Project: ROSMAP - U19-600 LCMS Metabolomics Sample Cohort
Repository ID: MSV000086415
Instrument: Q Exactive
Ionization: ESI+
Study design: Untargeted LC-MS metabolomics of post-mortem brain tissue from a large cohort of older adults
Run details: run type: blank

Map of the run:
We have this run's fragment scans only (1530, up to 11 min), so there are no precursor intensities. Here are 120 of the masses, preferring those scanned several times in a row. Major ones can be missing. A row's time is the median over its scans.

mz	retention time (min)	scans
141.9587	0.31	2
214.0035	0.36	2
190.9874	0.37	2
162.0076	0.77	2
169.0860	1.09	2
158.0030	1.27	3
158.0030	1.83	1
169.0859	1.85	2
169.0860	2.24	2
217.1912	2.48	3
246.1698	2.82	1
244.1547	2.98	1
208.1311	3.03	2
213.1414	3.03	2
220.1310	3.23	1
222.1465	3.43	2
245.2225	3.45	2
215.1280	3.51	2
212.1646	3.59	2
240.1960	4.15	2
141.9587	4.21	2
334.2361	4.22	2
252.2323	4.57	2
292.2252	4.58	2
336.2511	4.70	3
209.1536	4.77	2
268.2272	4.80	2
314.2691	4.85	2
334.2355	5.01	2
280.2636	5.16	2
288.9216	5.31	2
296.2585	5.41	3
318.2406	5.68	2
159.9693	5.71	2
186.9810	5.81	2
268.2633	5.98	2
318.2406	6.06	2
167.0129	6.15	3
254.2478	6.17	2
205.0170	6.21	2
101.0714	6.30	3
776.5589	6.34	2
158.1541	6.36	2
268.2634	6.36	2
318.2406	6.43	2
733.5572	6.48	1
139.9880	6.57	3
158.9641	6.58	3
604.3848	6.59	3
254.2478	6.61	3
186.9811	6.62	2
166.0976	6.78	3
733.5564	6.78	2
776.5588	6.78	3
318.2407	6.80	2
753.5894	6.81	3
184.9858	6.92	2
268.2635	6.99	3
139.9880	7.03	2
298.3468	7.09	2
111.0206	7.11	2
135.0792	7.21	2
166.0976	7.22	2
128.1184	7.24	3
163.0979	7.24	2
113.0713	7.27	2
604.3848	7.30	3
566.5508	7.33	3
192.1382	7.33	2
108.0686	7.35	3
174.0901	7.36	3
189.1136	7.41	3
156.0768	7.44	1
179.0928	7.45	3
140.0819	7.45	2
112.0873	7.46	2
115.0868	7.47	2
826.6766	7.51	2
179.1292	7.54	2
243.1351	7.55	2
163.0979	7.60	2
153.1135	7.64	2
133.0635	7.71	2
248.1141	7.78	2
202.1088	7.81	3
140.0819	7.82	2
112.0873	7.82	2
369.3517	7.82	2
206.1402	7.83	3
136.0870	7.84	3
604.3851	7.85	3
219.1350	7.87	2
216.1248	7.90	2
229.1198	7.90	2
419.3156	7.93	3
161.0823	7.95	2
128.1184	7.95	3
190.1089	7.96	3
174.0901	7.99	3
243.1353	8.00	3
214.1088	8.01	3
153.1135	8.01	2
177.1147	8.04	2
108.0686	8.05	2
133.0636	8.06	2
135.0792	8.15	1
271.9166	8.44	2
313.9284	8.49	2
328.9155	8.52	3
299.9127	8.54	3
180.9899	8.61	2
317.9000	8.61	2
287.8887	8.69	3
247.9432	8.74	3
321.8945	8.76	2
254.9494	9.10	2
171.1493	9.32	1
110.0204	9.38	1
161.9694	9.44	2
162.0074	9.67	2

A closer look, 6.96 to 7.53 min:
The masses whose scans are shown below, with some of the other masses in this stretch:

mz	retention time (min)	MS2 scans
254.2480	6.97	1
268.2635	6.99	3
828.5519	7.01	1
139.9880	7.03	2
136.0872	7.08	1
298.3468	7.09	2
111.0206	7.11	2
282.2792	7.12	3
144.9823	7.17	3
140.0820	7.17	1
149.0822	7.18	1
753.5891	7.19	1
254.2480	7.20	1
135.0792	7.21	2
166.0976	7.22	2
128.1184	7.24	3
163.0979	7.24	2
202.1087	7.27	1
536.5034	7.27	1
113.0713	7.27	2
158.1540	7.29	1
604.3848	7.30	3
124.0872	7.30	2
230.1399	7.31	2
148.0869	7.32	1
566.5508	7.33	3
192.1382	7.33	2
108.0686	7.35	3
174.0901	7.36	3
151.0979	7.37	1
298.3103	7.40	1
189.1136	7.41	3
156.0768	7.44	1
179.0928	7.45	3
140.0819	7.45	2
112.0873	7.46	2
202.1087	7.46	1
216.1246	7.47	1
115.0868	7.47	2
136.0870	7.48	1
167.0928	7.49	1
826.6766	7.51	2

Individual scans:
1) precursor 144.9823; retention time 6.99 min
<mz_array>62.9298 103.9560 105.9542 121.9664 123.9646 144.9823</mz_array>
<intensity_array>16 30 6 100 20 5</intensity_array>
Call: Reads as inorganic or metal-containing ion.

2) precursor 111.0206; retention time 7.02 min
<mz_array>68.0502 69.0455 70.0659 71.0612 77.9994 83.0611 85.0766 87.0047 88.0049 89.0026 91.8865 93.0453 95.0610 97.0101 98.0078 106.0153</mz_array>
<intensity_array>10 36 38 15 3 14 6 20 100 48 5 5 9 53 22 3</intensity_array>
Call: Unassigned.

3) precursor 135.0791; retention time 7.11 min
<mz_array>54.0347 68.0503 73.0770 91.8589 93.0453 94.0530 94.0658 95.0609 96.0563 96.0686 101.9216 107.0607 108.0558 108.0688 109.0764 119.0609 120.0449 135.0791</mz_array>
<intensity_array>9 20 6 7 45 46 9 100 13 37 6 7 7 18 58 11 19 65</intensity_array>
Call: Precursor loses HCN to 108.0688.

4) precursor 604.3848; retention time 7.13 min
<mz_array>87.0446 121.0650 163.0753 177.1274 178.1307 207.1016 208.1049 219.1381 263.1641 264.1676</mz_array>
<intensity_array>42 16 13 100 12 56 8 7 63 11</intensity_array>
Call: [M+NH4]+ of C34H50O8, probably Cc1cc(CCC(=O)OCCOCCOCCOC(=O)CCc2cc(C)c(O)c(C(C)(C)C)c2)cc(C(C)(C)C)c1O. Likely class: Benzene and substituted derivatives.
Ranked candidates for C34H50O8 [M+NH4]+:
- Cc1cc(CCC(=O)OCCOCCOCCOC(=O)CCc2cc(C)c(O)c(C(C)(C)C)c2)cc(C(C)(C)C)c1O: 0.85
- something else: 0.15

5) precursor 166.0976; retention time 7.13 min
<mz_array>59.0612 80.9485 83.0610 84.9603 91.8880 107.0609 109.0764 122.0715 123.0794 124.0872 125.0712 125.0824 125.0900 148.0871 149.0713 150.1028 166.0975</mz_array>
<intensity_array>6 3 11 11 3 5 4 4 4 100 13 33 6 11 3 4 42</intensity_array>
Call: Precursor loses H2O to 148.0871, C2H2O to 124.0872. C8H12N3O+; most likely C8H11N3O as [M+H]+. No structure assigned.
Ranked candidates for C8H11N3O [M+H]+:
- N-(2,5-dimethylpyrimidin-4-yl)acetamide, CC(=O)Nc1nc(C)ncc1C (in silico): 0.09
- CC(=O)Nc1cnc(C)nc1C (in silico): 0.04
- CC(=O)Nc1nc(C)cnc1C (in silico): 0.04
- something else: 0.83

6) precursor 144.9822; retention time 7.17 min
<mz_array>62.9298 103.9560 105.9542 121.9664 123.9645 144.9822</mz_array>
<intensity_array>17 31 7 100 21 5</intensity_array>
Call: Reads as inorganic or metal-containing ion.

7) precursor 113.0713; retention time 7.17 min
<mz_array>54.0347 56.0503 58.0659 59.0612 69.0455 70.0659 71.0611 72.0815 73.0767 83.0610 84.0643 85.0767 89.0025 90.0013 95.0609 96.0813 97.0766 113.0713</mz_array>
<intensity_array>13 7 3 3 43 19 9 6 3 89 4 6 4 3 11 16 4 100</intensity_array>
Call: Precursor loses H2O to 95.0609, CH2O to 83.0610, C2H2O to 71.0611, HNCO to 70.0659. C5H9N2O+; most likely C5H8N2O as [M+H]+. No structure assigned.

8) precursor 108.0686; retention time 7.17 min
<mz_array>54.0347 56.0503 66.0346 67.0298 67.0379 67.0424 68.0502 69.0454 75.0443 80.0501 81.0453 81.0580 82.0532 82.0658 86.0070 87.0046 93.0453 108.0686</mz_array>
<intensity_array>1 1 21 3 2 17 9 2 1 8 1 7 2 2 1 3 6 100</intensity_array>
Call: Precursor loses HCN to 81.0580.

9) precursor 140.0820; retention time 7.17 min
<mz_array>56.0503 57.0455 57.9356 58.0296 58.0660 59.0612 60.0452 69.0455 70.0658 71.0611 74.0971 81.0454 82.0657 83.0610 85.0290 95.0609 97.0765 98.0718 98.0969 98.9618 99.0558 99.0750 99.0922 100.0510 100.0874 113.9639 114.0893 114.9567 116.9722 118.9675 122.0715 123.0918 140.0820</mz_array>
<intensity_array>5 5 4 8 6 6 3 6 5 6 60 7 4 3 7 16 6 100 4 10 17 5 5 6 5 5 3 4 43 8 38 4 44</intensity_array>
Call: C6H10N3O+; most likely C6H9N3O as [M+H]+. No structure assigned.

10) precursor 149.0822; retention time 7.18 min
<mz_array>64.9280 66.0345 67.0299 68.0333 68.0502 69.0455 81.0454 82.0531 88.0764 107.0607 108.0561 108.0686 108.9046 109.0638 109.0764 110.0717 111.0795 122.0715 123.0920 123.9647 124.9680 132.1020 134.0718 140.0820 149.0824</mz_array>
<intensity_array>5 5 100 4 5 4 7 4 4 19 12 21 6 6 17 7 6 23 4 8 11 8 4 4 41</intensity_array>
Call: Precursor loses HCN to 122.0715. C7H9N4+; most likely C7H8N4 as [M+H]+. No structure assigned.
Ranked candidates for C7H8N4 [M+H]+:
- (2,6-dimethylpyrimidin-4-yl)cyanamide, Cc1cc(NC#N)nc(C)n1: 0.40
- (4,6-Dimethylpyrimidin-2-yl)cyanamide, Cc1cc(C)nc(NC#N)n1: 0.14
- 5,7-dimethyl-[1,2,4]triazolo[1,5-a]pyrimidine, Cc1cc(C)n2ncnc2n1: 0.10
- something else: 0.36

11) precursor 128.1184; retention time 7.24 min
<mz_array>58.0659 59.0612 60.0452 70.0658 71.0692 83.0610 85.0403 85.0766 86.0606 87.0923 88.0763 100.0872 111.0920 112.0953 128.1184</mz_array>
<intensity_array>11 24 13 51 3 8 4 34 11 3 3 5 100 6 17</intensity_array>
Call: Composition C6H14N3+; not identified further.
Ranked candidates for C6H13N3 [M+H]+:
- 2-(2-methyl-4,5-dihydroimidazol-1-yl)ethanamine, CC1=NCCN1CCN: 0.10
- something else: 0.90

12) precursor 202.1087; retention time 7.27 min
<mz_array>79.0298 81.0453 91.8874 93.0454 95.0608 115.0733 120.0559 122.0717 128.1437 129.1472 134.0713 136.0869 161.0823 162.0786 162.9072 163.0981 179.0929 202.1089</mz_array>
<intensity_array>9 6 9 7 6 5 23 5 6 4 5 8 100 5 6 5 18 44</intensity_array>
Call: Composition C10H12N5+; not identified further.

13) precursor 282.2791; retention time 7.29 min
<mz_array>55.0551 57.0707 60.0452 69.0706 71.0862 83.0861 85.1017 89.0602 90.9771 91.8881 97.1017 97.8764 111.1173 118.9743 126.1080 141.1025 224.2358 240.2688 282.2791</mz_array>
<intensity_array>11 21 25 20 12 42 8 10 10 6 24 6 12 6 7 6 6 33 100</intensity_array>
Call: Composition C18H36NO+; not identified further. Possibly formed in the source.

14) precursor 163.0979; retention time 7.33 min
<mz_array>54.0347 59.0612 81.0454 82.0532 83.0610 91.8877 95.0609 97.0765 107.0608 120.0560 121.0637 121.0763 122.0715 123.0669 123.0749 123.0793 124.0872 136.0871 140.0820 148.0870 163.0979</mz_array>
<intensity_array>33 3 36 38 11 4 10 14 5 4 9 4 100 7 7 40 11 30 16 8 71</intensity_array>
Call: Composition C8H11N4+; not identified further.

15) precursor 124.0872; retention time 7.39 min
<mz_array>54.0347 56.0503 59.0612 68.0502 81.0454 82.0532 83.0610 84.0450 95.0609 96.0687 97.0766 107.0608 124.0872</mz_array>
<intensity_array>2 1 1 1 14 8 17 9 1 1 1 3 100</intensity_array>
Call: Composition C6H10N3+; not identified further.

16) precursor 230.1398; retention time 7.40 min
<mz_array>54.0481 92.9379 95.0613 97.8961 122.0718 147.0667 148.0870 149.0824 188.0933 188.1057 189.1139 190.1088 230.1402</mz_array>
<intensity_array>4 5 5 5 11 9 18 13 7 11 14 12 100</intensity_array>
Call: Best ion formula, uncertain: C12H16N5+.

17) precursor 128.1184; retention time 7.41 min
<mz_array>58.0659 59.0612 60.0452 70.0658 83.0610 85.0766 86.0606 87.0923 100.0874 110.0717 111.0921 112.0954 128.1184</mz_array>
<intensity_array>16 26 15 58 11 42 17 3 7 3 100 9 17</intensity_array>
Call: Composition C6H14N3+; not identified further.
Ranked candidates for C6H13N3 [M+H]+:
- 2-(2-methyl-4,5-dihydroimidazol-1-yl)ethanamine, CC1=NCCN1CCN: 0.10
- something else: 0.90

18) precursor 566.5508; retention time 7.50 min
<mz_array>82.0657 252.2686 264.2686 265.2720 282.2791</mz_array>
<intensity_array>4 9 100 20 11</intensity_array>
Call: The fragments point to ceramide: Cer 18:1;O2/18:0, C36H71NO3, [M+H]+. Double-bond positions are not determined.

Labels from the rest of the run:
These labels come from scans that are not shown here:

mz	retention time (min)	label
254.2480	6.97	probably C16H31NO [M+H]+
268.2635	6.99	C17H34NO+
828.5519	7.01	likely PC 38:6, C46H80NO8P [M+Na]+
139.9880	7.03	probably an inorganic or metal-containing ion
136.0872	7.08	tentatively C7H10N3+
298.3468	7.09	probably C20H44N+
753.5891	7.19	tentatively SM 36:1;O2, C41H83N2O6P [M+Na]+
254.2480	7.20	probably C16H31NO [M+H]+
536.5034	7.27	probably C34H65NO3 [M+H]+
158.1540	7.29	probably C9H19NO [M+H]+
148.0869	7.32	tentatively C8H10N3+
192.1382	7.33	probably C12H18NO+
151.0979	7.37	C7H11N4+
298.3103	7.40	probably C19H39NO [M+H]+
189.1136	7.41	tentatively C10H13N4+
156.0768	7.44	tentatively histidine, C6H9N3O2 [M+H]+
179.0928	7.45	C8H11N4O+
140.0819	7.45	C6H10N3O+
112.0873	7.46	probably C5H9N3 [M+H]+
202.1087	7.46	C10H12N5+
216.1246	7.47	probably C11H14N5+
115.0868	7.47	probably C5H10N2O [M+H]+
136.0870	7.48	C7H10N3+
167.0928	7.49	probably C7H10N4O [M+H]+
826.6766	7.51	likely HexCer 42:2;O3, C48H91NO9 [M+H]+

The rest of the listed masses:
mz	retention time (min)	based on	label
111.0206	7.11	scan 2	no label
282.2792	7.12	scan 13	C18H36NO+
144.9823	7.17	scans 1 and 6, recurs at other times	probably an inorganic or metal-containing ion (perhaps background, or a peak's tail)
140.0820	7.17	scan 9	probably C6H9N3O [M+H]+
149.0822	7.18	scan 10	probably C7H8N4 [M+H]+
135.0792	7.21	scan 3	no label
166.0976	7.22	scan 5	probably C8H11N3O [M+H]+
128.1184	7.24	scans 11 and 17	C6H14N3+
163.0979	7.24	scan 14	C8H11N4+
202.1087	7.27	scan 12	C10H12N5+
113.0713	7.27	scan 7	probably C5H8N2O [M+H]+
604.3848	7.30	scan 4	likely Cc1cc(CCC(=O)OCCOCCOCCOC(=O)CCc2cc(C)c(O)c(C(C)(C)C)c2)cc(C(C)(C)C)c1O, C34H50O8 [M+NH4]+, usually a lab contaminant
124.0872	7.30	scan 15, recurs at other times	C6H10N3+ (perhaps background, or a peak's tail)
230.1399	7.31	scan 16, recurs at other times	tentatively C12H16N5+ (perhaps background, or a peak's tail)
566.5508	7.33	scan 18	Cer 18:1;O2/18:0, C36H71NO3 [M+H]+
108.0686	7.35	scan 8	no label
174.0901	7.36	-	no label